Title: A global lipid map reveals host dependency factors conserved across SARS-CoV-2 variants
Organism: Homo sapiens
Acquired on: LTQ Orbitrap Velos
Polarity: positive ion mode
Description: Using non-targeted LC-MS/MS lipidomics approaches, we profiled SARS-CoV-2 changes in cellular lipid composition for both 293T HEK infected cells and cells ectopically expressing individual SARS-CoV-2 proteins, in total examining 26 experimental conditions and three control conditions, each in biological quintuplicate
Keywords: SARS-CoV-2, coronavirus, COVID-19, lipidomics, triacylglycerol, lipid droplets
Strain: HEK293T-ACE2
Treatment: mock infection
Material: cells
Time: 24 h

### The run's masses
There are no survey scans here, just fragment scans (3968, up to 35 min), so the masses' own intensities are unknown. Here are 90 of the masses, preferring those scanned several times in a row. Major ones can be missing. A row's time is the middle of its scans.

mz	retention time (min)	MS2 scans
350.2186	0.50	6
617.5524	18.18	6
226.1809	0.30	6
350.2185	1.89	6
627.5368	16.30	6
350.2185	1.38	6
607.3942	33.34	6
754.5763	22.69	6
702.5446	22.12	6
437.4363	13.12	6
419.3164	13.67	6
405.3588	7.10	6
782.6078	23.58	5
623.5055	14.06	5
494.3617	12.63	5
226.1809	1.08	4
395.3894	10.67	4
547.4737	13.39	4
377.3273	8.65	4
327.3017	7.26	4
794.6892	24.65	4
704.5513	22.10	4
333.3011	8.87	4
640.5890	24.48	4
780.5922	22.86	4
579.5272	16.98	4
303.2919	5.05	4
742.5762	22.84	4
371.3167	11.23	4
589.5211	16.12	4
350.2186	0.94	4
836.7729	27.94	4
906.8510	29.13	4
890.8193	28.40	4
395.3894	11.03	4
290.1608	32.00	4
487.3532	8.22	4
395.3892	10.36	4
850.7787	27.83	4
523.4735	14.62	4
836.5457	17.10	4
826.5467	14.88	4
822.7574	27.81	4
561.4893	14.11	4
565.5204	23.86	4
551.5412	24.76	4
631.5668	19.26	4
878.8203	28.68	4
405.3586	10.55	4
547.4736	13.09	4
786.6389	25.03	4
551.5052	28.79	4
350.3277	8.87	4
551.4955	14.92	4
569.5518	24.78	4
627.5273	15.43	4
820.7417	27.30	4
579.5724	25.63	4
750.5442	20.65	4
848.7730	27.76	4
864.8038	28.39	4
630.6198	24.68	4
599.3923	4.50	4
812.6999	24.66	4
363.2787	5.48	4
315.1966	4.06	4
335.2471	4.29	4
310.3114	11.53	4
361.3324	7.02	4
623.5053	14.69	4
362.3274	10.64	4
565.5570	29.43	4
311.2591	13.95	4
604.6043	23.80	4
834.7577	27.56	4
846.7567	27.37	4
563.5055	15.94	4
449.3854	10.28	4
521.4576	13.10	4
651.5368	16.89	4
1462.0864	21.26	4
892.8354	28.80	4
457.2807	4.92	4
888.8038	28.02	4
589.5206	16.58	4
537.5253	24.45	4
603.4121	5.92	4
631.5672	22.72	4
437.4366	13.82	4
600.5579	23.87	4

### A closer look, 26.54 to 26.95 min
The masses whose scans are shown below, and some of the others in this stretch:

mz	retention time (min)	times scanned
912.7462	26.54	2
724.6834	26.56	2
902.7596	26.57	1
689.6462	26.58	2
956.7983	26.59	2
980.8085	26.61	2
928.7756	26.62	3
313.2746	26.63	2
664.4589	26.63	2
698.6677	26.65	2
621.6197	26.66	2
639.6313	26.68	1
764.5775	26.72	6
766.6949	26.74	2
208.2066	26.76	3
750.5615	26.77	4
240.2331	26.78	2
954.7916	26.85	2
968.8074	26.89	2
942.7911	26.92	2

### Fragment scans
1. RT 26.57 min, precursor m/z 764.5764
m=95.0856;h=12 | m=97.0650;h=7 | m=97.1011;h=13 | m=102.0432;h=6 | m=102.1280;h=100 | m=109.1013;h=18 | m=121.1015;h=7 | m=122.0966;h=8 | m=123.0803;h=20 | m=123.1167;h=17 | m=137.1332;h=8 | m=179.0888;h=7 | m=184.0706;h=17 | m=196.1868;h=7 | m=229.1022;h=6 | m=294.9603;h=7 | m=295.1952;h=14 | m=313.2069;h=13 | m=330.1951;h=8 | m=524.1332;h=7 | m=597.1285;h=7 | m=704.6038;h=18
Small ions: 137.1332 C10H17+, 123.1167 C9H15+, 122.0966 C8H12N+, 121.1015 C9H13+, 109.1013 C8H13+, 102.1280 C6H16N+, 97.1011 C7H13+, 97.0650 C6H9O+, 95.0856 C7H11+. No formula scored well. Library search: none.

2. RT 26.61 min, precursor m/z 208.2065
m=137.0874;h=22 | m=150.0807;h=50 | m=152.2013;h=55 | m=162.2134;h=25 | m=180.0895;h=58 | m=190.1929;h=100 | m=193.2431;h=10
Best ion formula, uncertain: C14H26N+. Some main peaks are unassigned, so the spectrum may be mixed.

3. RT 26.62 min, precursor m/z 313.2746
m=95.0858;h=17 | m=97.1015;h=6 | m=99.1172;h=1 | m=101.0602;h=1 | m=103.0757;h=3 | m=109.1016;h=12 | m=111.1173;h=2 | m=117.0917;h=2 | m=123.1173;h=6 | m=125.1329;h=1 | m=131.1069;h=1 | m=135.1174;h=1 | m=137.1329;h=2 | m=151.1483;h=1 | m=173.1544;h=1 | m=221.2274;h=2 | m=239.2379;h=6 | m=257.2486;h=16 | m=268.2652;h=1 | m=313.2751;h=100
Ion formula C19H37O3+; adduct and structure open. (p = 1.00). Likely class: Glycerolipids.
Fragment ions:
- m/z 313.2751 precursor
- m/z 257.2486 C16H33O2+ (C3H4O lost)
- m/z 239.2379 C16H31O+ (C3H6O2 lost)
- m/z 221.2274 C16H29+ (C3H8O3 lost)
- m/z 173.1544 C10H21O2+ (C9H16O lost)
- m/z 151.1483 C11H19+ (C8H18O3 lost)
- m/z 137.1329 C10H17+ (C9H20O3 lost)
- m/z 135.1174 C10H15+
- m/z 131.1069 C7H15O2+ (C12H22O lost)
- m/z 125.1329 C9H17+ (C10H20O3 lost)
- m/z 123.1173 C9H15+ (C10H22O3 lost)
- m/z 117.0917 C6H13O2+ (C13H24O lost)
- m/z 111.1173 C8H15+
- m/z 109.1016 C8H13+
- m/z 103.0757 C5H11O2+
- m/z 101.0602 C5H9O2+
- m/z 99.1172 C7H15+
- m/z 97.1015 C7H13+
- m/z 95.0858 C7H11+

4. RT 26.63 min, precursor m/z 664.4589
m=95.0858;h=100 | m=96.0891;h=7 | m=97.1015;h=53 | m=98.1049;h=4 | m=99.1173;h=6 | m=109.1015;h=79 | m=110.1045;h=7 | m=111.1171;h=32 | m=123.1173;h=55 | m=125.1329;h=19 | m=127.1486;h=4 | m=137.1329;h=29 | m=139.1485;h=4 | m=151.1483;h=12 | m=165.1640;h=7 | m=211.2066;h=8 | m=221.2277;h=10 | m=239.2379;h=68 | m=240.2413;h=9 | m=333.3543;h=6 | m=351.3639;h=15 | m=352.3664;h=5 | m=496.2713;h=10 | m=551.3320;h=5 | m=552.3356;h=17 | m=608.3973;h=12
Precursor loses C4H8 to 608.3973. Small ions: 165.1640 C12H21+, 151.1483 C11H19+, 137.1329 C10H17+, 125.1329 C9H17+, 123.1173 C9H15+, 111.1171 C8H15+, 109.1015 C8H13+, 99.1173 C7H15+, 97.1015 C7H13+, 95.0858 C7H11+. Tentative formulas, best first: C41H62NO6+, score 0.43. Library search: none.

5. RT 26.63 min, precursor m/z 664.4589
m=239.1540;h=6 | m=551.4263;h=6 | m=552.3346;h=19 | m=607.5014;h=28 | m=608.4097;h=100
Tentative formulas, best first: C41H62NO6+, score 0.22. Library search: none.

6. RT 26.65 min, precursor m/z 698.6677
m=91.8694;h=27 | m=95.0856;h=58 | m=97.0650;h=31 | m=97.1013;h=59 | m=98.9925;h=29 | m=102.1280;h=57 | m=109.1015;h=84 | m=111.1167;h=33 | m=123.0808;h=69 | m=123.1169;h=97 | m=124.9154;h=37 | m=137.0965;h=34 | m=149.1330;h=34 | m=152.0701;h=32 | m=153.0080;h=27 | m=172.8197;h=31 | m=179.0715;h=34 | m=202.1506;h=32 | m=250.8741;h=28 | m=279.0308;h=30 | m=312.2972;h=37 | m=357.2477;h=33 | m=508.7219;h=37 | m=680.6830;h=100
Best ion formula, uncertain: C43H88NO5+. (p = 0.71).
Fragment ions:
- m/z 149.1330 C11H17+
- m/z 137.0965 C9H13O+
- m/z 123.1169 C9H15+
- m/z 123.0808 C8H11O+
- m/z 111.1167 C8H15+
- m/z 109.1015 C8H13+
- m/z 97.1013 C7H13+
- m/z 97.0650 C6H9O+
- m/z 95.0856 C7H11+

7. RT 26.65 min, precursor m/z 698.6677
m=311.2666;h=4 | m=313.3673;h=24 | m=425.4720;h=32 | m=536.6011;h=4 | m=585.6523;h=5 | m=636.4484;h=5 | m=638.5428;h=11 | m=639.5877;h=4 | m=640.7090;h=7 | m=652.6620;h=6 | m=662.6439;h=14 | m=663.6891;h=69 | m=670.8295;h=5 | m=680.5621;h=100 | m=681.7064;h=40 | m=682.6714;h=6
Best ion formula, uncertain: C43H88NO5+.

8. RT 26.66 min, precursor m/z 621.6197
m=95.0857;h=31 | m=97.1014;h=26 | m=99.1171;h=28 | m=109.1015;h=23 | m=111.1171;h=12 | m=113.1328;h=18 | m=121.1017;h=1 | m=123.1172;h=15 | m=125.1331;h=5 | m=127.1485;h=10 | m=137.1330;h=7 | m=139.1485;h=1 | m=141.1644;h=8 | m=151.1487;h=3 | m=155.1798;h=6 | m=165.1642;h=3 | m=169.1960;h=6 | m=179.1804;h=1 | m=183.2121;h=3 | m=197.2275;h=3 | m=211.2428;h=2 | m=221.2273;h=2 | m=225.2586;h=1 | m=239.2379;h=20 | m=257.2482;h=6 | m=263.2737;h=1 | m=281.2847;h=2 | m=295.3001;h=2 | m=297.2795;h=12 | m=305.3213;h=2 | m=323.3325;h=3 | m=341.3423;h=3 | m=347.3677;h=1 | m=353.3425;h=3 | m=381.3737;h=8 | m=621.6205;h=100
Tentative formulas, best first: C41H81O3+, score 0.85. If right, neutral C41H80O3, [M+H]+. Assuming C41H81O3+: fragment formulas: 381.3737 C25H49O2+, 353.3425 C23H45O2+, 347.3677 C25H47+, 341.3423 C22H45O2+, 323.3325 C22H43O+, 305.3213 C22H41+, 297.2795 C19H37O2+, 295.3001 C20H39O+, 281.2847 C19H37O+, 263.2737 C19H35+, 257.2482 C16H33O2+, 239.2379 C16H31O+, 225.2586 C16H33+, 221.2273 C16H29+, 211.2428 C15H31+, 197.2275 C14H29+, 183.2121 C13H27+, 179.1804 C13H23+, 169.1960 C12H25+, 165.1642 C12H21+, 155.1798 C11H23+, 151.1487 C11H19+, 141.1644 C10H21+, 139.1485 C10H19+, 137.1330 C10H17+, 127.1485 C9H19+, 125.1331 C9H17+, 123.1172 C9H15+, 121.1017 C9H13+, 113.1328 C8H17+, 111.1171 C8H15+, 109.1015 C8H13+, 99.1171 C7H15+, 97.1014 C7H13+, 95.0857 C7H11+. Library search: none.

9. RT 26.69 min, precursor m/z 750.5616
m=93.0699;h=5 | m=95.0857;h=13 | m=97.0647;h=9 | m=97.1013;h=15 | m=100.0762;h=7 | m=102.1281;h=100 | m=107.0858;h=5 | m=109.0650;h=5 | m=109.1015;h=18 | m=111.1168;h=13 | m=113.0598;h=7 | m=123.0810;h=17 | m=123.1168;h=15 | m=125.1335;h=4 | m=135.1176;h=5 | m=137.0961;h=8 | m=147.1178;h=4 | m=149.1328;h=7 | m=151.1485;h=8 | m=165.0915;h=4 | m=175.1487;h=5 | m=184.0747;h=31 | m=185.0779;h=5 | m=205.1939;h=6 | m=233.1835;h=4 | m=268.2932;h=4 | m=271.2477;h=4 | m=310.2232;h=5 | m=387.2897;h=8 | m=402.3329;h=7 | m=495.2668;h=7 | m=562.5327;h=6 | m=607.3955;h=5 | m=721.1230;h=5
Small ions: 151.1485 C11H19+, 149.1328 C11H17+, 123.1168 C9H15+, 123.0810 C8H11O+, 111.1168 C8H15+, 109.1015 C8H13+, 102.1281 C6H16N+, 100.0762 C5H10NO+, 97.1013 C7H13+, 95.0857 C7H11+. No formula scored well. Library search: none.

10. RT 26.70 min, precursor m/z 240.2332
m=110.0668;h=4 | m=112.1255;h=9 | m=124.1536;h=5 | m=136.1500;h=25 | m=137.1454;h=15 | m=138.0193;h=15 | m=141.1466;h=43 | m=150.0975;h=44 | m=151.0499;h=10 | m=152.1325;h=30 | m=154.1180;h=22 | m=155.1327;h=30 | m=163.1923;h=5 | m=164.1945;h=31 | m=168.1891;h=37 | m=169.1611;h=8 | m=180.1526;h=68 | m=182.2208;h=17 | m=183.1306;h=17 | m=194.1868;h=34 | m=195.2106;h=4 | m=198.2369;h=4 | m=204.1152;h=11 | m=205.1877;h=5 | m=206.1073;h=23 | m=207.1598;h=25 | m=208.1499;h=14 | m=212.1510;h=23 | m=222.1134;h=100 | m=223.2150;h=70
Best ion formula, uncertain: C15H30NO+. This scan alone may not settle the call. Some main peaks are unassigned, so the spectrum may be mixed.

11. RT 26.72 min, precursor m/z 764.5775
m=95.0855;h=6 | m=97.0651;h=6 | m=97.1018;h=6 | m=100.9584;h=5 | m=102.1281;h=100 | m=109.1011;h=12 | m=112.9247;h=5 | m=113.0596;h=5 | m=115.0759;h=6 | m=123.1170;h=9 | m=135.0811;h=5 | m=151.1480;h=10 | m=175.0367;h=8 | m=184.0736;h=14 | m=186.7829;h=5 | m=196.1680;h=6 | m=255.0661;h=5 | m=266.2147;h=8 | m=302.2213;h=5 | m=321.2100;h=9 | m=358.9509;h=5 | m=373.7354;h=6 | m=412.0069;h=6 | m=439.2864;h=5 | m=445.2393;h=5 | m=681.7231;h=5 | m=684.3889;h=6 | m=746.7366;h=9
Small ions: 151.1480 C11H19+, 135.0811 C9H11O+, 123.1170 C9H15+, 115.0759 C6H11O2+, 109.1011 C8H13+, 102.1281 C6H16N+, 97.1018 C7H13+, 97.0651 C6H9O+, 95.0855 C7H11+. No formula scored well. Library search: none.

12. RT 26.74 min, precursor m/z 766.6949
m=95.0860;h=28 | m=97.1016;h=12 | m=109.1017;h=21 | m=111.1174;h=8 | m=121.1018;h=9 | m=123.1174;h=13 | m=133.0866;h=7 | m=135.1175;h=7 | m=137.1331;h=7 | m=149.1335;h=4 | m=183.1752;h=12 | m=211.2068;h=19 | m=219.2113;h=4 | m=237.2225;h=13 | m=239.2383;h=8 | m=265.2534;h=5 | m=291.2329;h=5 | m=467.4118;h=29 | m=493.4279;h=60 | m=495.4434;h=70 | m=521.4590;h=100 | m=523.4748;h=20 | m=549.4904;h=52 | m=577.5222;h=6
triacylglycerol; TG 44:1; C47H88O6; [M+NH4]+. Sum composition; the individual chains are not resolved.
Fragment ions:
- m/z 577.5222 C37H69O4+ (C10H23NO2 lost)
- m/z 549.4904 C35H65O4+
- m/z 523.4748 C33H63O4+
- m/z 521.4590 C33H61O4+
- m/z 495.4434 C31H59O4+
- m/z 493.4279 C31H57O4+
- m/z 467.4118 C29H55O4+
- m/z 291.2329 C19H31O2+
- m/z 265.2534 C18H33O+
- m/z 239.2383 C16H31O+
- m/z 237.2225 C16H29O+
- m/z 219.2113 C16H27+
- m/z 211.2068 C14H27O+
- m/z 183.1752 C12H23O+
- m/z 149.1335 C11H17+
- m/z 137.1331 C10H17+
- m/z 135.1175 C10H15+
- m/z 123.1174 C9H15+
- m/z 121.1018 C9H13+
- m/z 111.1174 C8H15+
- m/z 109.1017 C8H13+
- m/z 97.1016 C7H13+
- m/z 95.0860 C7H11+

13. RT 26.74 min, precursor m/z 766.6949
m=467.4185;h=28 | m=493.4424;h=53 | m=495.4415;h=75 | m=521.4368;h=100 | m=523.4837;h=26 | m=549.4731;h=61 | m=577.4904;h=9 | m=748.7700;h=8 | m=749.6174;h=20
Ion formula C47H92NO6+; adduct and structure open.

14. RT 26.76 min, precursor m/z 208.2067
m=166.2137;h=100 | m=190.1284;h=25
Best ion formula, uncertain: C14H26N+. Some main peaks are unassigned, so the spectrum may be mixed.

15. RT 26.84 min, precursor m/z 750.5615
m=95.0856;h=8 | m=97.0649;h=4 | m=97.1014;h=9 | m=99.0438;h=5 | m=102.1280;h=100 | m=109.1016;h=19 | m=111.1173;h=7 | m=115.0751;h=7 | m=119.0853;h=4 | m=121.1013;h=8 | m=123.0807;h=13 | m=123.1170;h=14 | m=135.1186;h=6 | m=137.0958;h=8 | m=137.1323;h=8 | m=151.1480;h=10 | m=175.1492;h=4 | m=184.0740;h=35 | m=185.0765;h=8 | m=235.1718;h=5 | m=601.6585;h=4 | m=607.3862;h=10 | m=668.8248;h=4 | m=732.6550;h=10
Small ions: 137.1323 C10H17+, 123.1170 C9H15+, 123.0807 C8H11O+, 121.1013 C9H13+, 111.1173 C8H15+, 109.1016 C8H13+, 102.1280 C6H16N+, 97.1014 C7H13+, 95.0856 C7H11+. No formula scored well. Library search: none.

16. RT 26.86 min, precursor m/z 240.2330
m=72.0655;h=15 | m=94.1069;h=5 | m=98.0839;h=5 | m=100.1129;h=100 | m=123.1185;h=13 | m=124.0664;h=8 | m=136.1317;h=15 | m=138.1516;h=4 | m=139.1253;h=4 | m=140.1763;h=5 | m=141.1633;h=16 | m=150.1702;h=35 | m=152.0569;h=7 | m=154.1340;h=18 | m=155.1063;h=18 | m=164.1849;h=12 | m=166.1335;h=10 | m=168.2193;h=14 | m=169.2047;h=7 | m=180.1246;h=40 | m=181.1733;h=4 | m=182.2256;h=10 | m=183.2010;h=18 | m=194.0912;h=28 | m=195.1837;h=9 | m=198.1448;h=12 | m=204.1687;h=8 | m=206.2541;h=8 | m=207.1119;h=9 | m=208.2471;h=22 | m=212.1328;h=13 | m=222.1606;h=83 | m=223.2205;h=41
Best ion formula, uncertain: C15H30NO+. Some main peaks are unassigned, so the spectrum may be mixed.

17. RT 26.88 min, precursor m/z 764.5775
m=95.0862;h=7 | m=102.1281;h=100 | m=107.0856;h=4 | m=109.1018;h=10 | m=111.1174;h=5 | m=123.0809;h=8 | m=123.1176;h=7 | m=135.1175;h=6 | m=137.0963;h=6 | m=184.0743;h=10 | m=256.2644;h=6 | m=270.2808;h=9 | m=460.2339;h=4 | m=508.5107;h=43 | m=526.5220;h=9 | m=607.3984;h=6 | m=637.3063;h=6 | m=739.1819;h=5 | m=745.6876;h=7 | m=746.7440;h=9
Small ions: 137.0963 C9H13O+, 135.1175 C10H15+, 123.1176 C9H15+, 123.0809 C8H11O+, 109.1018 C8H13+, 102.1281 C6H16N+, 95.0862 C7H11+. No formula scored well. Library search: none.

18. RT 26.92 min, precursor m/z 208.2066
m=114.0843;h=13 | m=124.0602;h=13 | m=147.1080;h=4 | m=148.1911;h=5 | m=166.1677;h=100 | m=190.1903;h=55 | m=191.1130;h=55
Best ion formula, uncertain: C14H26N+. Some main peaks are unassigned, so the spectrum may be mixed.

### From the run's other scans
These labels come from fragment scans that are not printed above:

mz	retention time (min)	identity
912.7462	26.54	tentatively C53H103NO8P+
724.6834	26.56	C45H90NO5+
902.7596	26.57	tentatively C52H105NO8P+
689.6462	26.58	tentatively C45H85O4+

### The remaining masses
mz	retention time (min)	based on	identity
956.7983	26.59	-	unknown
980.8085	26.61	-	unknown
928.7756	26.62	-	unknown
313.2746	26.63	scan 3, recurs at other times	C19H37O3+ (perhaps background, or a peak's tail)
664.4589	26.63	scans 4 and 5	unknown
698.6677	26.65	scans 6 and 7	tentatively C43H88NO5+
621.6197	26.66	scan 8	unknown
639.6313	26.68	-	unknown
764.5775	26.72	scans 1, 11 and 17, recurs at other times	unknown (perhaps background, or a peak's tail)
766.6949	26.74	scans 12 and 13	TG 44:1, C47H88O6 [M+NH4]+
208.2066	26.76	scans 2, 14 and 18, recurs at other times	tentatively C14H26N+ (the spectrum may be mixed) (perhaps background, or a peak's tail)
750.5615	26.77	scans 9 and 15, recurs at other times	unknown (perhaps background, or a peak's tail)
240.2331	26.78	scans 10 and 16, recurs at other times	tentatively C15H30NO+ (the spectrum may be mixed) (perhaps background, or a peak's tail)
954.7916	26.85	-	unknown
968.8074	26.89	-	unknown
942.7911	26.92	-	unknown